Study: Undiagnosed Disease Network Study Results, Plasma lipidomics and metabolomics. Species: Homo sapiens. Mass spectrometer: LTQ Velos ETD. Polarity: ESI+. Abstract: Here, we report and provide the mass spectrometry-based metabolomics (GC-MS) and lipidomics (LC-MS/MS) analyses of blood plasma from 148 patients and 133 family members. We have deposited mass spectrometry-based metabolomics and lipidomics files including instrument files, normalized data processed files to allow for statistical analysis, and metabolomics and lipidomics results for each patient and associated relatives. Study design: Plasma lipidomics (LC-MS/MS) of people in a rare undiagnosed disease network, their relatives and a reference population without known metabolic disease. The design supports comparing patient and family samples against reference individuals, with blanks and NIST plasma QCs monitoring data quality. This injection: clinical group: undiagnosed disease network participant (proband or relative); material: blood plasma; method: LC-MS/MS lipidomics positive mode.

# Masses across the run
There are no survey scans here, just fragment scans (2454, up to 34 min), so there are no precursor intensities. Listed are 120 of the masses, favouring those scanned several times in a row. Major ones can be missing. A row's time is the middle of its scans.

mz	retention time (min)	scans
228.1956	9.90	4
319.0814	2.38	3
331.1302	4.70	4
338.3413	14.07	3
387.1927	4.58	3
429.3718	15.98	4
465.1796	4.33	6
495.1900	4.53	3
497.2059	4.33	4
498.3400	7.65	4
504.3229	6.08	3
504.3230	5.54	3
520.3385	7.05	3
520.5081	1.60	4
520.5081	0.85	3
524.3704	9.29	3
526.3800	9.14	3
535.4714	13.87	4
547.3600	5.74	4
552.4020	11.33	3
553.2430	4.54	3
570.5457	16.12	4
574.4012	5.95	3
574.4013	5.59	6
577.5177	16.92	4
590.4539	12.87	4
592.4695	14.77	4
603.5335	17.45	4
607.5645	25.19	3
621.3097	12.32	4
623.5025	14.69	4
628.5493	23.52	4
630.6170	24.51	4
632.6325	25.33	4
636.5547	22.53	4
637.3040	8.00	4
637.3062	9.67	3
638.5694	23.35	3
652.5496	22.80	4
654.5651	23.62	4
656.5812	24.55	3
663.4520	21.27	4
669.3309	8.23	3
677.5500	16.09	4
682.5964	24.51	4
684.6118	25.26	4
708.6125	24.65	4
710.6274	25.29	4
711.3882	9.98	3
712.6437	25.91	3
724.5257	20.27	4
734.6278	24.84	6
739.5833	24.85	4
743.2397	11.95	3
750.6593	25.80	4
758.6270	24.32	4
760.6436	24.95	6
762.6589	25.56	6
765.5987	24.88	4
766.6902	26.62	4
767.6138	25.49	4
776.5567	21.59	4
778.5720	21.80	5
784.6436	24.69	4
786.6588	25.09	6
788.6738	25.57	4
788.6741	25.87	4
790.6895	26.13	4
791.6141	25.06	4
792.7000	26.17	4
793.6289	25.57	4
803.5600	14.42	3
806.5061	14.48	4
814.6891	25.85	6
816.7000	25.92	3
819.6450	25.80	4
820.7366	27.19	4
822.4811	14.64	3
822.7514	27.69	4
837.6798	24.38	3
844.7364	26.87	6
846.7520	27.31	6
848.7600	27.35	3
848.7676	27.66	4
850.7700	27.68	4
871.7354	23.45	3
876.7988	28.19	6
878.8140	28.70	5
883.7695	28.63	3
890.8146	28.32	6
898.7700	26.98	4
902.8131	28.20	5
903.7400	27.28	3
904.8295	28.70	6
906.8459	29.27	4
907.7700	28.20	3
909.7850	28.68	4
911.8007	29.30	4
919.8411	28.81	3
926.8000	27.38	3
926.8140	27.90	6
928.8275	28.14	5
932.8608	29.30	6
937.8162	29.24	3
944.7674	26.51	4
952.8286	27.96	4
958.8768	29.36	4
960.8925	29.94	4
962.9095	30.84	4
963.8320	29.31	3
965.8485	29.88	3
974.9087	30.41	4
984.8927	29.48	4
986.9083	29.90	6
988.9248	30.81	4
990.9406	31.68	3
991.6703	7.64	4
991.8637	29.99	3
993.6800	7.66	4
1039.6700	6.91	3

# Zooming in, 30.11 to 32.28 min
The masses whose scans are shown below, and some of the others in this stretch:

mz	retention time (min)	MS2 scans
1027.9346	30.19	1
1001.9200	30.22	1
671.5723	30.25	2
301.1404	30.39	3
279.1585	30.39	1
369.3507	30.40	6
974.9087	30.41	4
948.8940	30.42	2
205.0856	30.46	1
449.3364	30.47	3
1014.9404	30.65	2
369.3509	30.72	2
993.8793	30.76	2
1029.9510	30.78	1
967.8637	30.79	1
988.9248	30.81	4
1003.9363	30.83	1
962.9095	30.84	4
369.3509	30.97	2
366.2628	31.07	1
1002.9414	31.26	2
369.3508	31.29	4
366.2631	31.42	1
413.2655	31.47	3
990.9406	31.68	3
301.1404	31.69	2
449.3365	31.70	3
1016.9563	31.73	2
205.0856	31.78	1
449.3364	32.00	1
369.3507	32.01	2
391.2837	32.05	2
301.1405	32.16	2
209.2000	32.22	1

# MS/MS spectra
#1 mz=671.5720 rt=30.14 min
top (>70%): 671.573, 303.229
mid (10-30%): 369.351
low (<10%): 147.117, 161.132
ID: A weak lead: CE 18:2, C45H76O2, [M+Na]+.
Peaks:
- 671.573: C45H76NaO2+ (precursor)
- 369.351: C27H45+
- 303.229: C18H32NaO2+
- 161.132: C12H17+
- 147.117: C11H15+

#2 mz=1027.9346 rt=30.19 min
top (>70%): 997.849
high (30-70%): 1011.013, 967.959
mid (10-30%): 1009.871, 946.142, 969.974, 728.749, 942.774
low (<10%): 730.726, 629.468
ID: Ion formula probably C65H123N2O6+. Another ion of the same compound would help confirm this.

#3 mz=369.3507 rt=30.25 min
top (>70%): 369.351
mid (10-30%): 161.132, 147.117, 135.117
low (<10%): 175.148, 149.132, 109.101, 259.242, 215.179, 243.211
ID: Composition C27H45+; not identified further. Likely class: Steroids and steroid derivatives.
Peaks:
- 369.351: C27H45+ (precursor)
- 259.242: C19H31+
- 243.211: C18H27+
- 215.179: C16H23+
- 175.148: C13H19+
- 161.132: C12H17+
- 149.132: C11H17+
- 147.117: C11H15+
- 135.117: C10H15+
- 109.101: C8H13+

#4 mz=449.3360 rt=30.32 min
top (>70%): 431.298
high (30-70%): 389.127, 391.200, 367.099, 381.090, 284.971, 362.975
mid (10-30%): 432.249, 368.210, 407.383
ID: Ion formula probably C26H45N2O4+. A better scan would help confirm this. Much of the strong signal is not assigned to this ion.

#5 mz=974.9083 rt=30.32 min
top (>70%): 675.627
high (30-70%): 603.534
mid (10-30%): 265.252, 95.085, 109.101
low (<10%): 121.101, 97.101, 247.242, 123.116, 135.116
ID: Lipid: TG 59:2 (C62H116O6, [M+NH4]+).
Peaks:
- 675.627: C44H83O4+
- 603.534: C39H71O4+
- 265.252: C18H33O+
- 247.242: C18H31+
- 135.116: C10H15+
- 123.116: C9H15+
- 121.101: C9H13+
- 109.101: C8H13+
- 97.101: C7H13+
- 95.085: C7H11+

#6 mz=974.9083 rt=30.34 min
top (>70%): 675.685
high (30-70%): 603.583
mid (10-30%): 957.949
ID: Ion formula probably C62H120NO6+.

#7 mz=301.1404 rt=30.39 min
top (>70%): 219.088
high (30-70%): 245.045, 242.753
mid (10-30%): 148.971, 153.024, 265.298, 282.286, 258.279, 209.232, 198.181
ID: Ion formula probably C16H22NaO4+. A better scan would help confirm this. Much of the strong signal is not assigned to this ion.

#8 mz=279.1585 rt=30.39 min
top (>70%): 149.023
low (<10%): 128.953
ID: C16H23O4+; most likely C16H22O4 as [M+H]+. No structure assigned. Likely class: Benzene and substituted derivatives.
Peaks:
- 149.023: C8H5O3+

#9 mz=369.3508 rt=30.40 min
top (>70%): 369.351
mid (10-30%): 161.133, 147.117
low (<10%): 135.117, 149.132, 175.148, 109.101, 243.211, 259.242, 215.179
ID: Composition C27H45+; not identified further. Likely class: Steroids and steroid derivatives.
Peaks:
- 369.351: C27H45+ (precursor)
- 259.242: C19H31+
- 243.211: C18H27+
- 215.179: C16H23+
- 175.148: C13H19+
- 161.133: C12H17+
- 149.132: C11H17+
- 147.117: C11H15+
- 135.117: C10H15+
- 109.101: C8H13+

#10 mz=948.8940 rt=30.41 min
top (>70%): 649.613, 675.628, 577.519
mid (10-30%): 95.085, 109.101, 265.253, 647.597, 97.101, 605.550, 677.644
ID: Level 3: TG 57:1 | C60H114O6 | [M+NH4]+.
Peaks:
- 677.644: C44H85O4+
- 675.628: C44H83O4+
- 649.613: C42H81O4+
- 647.597: C42H79O4+
- 605.550: C39H73O4+
- 577.519: C37H69O4+
- 265.253: C18H33O+
- 109.101: C8H13+
- 97.101: C7H13+
- 95.085: C7H11+

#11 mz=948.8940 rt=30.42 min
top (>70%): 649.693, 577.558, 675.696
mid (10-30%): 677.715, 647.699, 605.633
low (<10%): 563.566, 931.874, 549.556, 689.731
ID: Ion formula probably C60H118NO6+.

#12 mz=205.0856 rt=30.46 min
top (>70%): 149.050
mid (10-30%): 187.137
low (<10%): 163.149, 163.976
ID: Reads as siloxane background ion.

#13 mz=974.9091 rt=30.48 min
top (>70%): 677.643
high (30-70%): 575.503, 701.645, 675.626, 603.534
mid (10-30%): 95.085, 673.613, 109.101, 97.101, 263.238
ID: Level 3: TG 59:2 | C62H116O6 | [M+NH4]+. Only the total of carbons and double bonds is known.
Peaks:
- 701.645: C46H85O4+
- 677.643: C44H85O4+
- 675.626: C44H83O4+
- 673.613: C44H81O4+
- 603.534: C39H71O4+
- 575.503: C37H67O4+
- 263.238: C18H31O+
- 109.101: C8H13+
- 97.101: C7H13+
- 95.085: C7H11+

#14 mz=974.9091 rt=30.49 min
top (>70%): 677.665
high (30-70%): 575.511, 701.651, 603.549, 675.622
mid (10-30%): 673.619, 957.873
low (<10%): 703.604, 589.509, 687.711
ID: Composition C62H120NO6+; not identified further. Likely class: Glycerolipids.

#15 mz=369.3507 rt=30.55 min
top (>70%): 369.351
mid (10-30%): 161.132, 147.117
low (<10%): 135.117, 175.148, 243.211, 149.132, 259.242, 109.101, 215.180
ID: Composition C27H45+; not identified further. Likely class: Steroids and steroid derivatives.
Peaks:
- 369.351: C27H45+ (precursor)
- 259.242: C19H31+
- 243.211: C18H27+
- 215.180: C16H23+
- 175.148: C13H19+
- 161.132: C12H17+
- 149.132: C11H17+
- 147.117: C11H15+
- 135.117: C10H15+
- 109.101: C8H13+

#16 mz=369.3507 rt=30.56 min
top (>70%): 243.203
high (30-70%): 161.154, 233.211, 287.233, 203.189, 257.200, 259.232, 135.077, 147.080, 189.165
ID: Ion formula probably C27H45+. A better scan would help confirm this. Much of the strong signal is not assigned to this ion.

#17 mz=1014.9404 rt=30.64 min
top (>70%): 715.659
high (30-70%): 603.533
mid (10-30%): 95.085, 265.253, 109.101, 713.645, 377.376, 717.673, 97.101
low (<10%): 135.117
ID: Lipid: TG 62:3 (C65H120O6, [M+NH4]+).
Peaks:
- 717.673: C47H89O4+
- 715.659: C47H87O4+
- 713.645: C47H85O4+
- 603.533: C39H71O4+
- 377.376: C26H49O+
- 265.253: C18H33O+
- 135.117: C10H15+
- 109.101: C8H13+
- 97.101: C7H13+
- 95.085: C7H11+

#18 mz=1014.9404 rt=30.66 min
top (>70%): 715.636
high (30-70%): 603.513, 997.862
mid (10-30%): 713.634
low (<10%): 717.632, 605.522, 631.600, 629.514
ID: Composition C65H124NO6+; not identified further. A better scan would help confirm this. Much of the strong signal is not assigned to this ion.

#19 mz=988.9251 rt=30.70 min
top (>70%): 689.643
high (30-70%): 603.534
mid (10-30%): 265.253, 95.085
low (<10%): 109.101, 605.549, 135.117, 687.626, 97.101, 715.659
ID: Lipid: TG 60:2 (C63H118O6, [M+NH4]+).
Peaks:
- 715.659: C47H87O4+
- 689.643: C45H85O4+
- 687.626: C45H83O4+
- 605.549: C39H73O4+
- 603.534: C39H71O4+
- 265.253: C18H33O+
- 135.117: C10H15+
- 109.101: C8H13+
- 97.101: C7H13+
- 95.085: C7H11+

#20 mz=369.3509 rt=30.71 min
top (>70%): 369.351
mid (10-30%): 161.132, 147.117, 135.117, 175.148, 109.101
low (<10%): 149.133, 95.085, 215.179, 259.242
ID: Composition C27H45+; not identified further. Likely class: Steroids and steroid derivatives.
Peaks:
- 369.351: C27H45+ (precursor)
- 259.242: C19H31+
- 215.179: C16H23+
- 175.148: C13H19+
- 161.132: C12H17+
- 149.133: C11H17+
- 147.117: C11H15+
- 135.117: C10H15+
- 109.101: C8H13+
- 95.085: C7H11+

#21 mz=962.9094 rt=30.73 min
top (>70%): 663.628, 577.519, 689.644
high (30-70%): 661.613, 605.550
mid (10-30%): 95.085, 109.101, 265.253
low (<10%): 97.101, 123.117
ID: triacylglycerol; TG 58:1; C61H116O6; [M+NH4]+. Sum composition; the individual chains are not resolved.
Peaks:
- 689.644: C45H85O4+
- 663.628: C43H83O4+
- 661.613: C43H81O4+
- 605.550: C39H73O4+
- 577.519: C37H69O4+
- 265.253: C18H33O+
- 123.117: C9H15+
- 109.101: C8H13+
- 97.101: C7H13+
- 95.085: C7H11+

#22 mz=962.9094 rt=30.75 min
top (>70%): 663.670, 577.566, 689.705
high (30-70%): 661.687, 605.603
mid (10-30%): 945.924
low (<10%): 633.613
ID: Ion formula probably C61H120NO6+.

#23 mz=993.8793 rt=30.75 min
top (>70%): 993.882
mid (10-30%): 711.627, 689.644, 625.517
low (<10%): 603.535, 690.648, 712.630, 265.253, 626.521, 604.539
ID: Elutes with scan 19, and the two masses fit one molecule, C63H118O6, as [M+NH4]+ there and [M+Na]+ here. So this ion is probably C63H118NaO6+.
Peaks:
- 993.882: C63H118NaO6+ (precursor)
- 625.517: C39H70NaO4+
- 603.535: C39H71O4+
- 265.253: C18H33O+

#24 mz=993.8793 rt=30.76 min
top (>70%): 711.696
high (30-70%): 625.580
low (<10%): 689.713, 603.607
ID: Comes out with scan 19, and the two masses fit one molecule, C63H118O6, as [M+NH4]+ there and [M+Na]+ here. That would make the ion C63H118NaO6+.
Peaks:
- 711.696: C47H92NaO2+
- 689.713: C47H93O2+

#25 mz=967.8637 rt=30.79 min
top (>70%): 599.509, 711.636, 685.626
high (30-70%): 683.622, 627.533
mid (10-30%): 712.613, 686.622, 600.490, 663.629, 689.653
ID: Elutes with scan 21, and together they fit one molecule, C61H116O6, as [M+NH4]+ there and [M+Na]+ here. Without that clue: Ion formula probably C63H115O6+. A better scan would help confirm this.

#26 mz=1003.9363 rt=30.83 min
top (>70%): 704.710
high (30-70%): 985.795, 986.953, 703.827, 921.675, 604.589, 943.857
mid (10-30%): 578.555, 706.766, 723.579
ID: Ion formula probably C63H123N2O6+. Another ion of the same compound would help confirm this.

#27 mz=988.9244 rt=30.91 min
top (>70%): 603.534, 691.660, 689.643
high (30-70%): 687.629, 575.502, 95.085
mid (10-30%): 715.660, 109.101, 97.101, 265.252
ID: [M+NH4]+ of TG 60:2, C63H118O6 (rule-based lipid annotation). Sum composition; the individual chains are not resolved.
Peaks:
- 715.660: C47H87O4+
- 691.660: C45H87O4+
- 689.643: C45H85O4+
- 687.629: C45H83O4+
- 603.534: C39H71O4+
- 575.502: C37H67O4+
- 265.252: C18H33O+
- 109.101: C8H13+
- 97.101: C7H13+
- 95.085: C7H11+

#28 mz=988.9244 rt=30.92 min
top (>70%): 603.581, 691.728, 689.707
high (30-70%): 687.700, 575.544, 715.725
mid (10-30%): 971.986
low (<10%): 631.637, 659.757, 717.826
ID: Ion formula probably C63H122NO6+.

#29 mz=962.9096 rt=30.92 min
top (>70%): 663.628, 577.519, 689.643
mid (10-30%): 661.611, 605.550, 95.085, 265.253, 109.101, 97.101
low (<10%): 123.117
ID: Lipid: TG 58:1 (C61H116O6, [M+NH4]+).
Peaks:
- 689.643: C45H85O4+
- 663.628: C43H83O4+
- 661.611: C43H81O4+
- 605.550: C39H73O4+
- 577.519: C37H69O4+
- 265.253: C18H33O+
- 123.117: C9H15+
- 109.101: C8H13+
- 97.101: C7H13+
- 95.085: C7H11+

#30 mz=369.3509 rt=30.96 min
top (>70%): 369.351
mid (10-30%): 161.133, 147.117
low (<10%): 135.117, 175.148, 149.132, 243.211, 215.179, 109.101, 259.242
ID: Composition C27H45+; not identified further. Likely class: Steroids and steroid derivatives.
Peaks:
- 369.351: C27H45+ (precursor)
- 259.242: C19H31+
- 243.211: C18H27+
- 215.179: C16H23+
- 175.148: C13H19+
- 161.133: C12H17+
- 149.132: C11H17+
- 147.117: C11H15+
- 135.117: C10H15+
- 109.101: C8H13+

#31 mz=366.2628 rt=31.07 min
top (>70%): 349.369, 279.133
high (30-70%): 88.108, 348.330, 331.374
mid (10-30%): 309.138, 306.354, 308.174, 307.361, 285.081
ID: Ion formula probably C21H36NO4+. Much of the strong signal is not assigned to this ion.

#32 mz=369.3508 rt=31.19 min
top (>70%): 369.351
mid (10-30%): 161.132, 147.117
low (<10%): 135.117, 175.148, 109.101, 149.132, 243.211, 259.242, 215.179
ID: Composition C27H45+; not identified further. Likely class: Steroids and steroid derivatives.
Peaks:
- 369.351: C27H45+ (precursor)
- 259.242: C19H31+
- 243.211: C18H27+
- 215.179: C16H23+
- 175.148: C13H19+
- 161.132: C12H17+
- 149.132: C11H17+
- 147.117: C11H15+
- 135.117: C10H15+
- 109.101: C8H13+

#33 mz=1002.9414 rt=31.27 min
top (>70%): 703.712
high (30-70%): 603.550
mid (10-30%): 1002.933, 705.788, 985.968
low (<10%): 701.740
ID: Ion formula probably C64H124NO6+.

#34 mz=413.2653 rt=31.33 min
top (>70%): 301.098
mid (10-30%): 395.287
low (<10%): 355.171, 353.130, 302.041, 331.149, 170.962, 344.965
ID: Ion formula probably C24H38NaO4+. A better scan would help confirm this. Much of the strong signal is not assigned to this ion.

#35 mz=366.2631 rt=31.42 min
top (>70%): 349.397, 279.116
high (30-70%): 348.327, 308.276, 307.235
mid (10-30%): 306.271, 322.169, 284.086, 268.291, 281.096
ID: Ion formula probably C21H36NO4+. Much of the strong signal is not assigned to this ion.

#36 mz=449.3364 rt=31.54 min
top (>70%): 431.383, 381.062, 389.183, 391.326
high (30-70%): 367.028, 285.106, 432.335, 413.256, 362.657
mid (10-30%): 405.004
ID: Ion formula probably C26H45N2O4+. A better scan would help confirm this. Much of the strong signal is not assigned to this ion.

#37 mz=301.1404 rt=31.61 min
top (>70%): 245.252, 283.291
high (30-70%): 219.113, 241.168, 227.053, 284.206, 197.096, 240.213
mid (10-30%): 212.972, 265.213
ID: Ion formula probably C16H22NaO4+. A better scan would help confirm this. Much of the strong signal is not assigned to this ion.

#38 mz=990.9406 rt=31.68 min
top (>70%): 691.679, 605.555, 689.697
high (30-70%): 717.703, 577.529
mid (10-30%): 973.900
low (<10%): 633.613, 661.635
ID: Ion formula probably C63H124NO6+.

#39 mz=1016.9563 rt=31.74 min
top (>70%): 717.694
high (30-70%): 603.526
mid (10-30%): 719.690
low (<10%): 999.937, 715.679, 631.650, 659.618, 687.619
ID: Composition C65H126NO6+; not identified further. A better scan would help confirm this.

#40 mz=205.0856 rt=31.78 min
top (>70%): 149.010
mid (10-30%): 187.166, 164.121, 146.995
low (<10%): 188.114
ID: Ion formula probably C12H13O3+. A better scan would help confirm this. Much of the strong signal is not assigned to this ion.

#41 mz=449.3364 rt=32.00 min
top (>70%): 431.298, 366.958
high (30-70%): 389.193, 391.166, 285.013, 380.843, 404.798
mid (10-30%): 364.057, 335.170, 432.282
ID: Ion formula probably C26H45N2O4+. A better scan would help confirm this. Much of the strong signal is not assigned to this ion.

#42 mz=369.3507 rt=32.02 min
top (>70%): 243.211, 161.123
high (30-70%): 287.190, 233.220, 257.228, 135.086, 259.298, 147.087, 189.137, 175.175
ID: Ion formula probably C27H45+. Much of the strong signal is not assigned to this ion.

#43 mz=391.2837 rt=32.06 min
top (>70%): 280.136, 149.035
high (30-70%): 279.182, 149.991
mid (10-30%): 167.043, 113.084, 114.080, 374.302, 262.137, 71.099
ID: Composition C24H39O4+; not identified further. A better scan would help confirm this. Much of the strong signal is not assigned to this ion.

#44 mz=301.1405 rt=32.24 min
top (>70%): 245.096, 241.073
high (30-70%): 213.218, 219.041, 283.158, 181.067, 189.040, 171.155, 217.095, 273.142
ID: Ion formula probably C16H22NaO4+. A better scan would help confirm this. Much of the strong signal is not assigned to this ion.

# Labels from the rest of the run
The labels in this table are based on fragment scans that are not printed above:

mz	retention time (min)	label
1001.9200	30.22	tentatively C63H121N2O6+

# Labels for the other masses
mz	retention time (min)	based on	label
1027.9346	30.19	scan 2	tentatively C65H123N2O6+
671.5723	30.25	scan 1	tentatively CE 18:2, C45H76O2 [M+Na]+
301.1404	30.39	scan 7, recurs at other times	tentatively C16H22NaO4+ (the spectrum may be mixed) (perhaps background, or a peak's tail)
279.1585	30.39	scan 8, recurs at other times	probably C16H22O4 [M+H]+ (perhaps background, or a peak's tail)
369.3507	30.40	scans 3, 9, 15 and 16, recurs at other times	C27H45+ (perhaps background, or a peak's tail)
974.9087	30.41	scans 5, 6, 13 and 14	TG 59:2, C62H116O6 [M+NH4]+
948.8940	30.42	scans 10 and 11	TG 57:1, C60H114O6 [M+NH4]+
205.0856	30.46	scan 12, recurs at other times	probably a siloxane background ion (perhaps background, or a peak's tail)
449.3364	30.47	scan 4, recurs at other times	tentatively C26H45N2O4+ (the spectrum may be mixed) (perhaps background, or a peak's tail)
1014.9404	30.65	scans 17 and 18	TG 62:3, C65H120O6 [M+NH4]+
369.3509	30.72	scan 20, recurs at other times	C27H45+ (perhaps background, or a peak's tail)
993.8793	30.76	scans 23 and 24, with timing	probably [M+Na]+ of the molecule that gives 988.9248 (TG 60:2)
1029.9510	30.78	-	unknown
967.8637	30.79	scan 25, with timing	tentatively C63H115O6+, though it may just be [M+Na]+ of the molecule that gives 962.9095 (TG 58:1)
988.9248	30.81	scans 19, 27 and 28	TG 60:2, C63H118O6 [M+NH4]+
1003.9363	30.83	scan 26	tentatively C63H123N2O6+
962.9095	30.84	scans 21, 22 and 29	TG 58:1, C61H116O6 [M+NH4]+
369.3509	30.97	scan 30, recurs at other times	C27H45+ (perhaps background, or a peak's tail)
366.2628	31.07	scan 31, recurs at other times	tentatively C21H36NO4+ (the spectrum may be mixed) (perhaps background, or a peak's tail)
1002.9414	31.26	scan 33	tentatively C64H124NO6+
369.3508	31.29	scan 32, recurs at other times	C27H45+ (perhaps background, or a peak's tail)
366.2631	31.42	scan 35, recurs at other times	tentatively C21H36NO4+ (the spectrum may be mixed) (perhaps background, or a peak's tail)
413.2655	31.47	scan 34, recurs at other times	tentatively C24H38NaO4+ (the spectrum may be mixed) (perhaps background, or a peak's tail)
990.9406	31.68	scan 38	tentatively C63H124NO6+
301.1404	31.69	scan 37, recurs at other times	tentatively C16H22NaO4+ (the spectrum may be mixed) (perhaps background, or a peak's tail)
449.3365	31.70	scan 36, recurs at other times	tentatively C26H45N2O4+ (the spectrum may be mixed) (perhaps background, or a peak's tail)
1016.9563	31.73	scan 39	probably C65H126NO6+
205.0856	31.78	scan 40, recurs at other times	tentatively C12H13O3+ (the spectrum may be mixed) (perhaps background, or a peak's tail)
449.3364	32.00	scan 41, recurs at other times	tentatively C26H45N2O4+ (the spectrum may be mixed) (perhaps background, or a peak's tail)
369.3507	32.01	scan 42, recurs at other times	tentatively C27H45+ (the spectrum may be mixed) (perhaps background, or a peak's tail)
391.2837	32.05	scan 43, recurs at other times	probably C24H39O4+ (the spectrum may be mixed) (perhaps background, or a peak's tail)
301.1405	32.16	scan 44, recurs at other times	tentatively C16H22NaO4+ (the spectrum may be mixed) (perhaps background, or a peak's tail)
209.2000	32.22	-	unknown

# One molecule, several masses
- At 30.81 min, 2 masses probably come from one molecule, TG 60:2 (C63H118O6): 988.9248 [M+NH4]+ and 993.8793 [M+Na]+.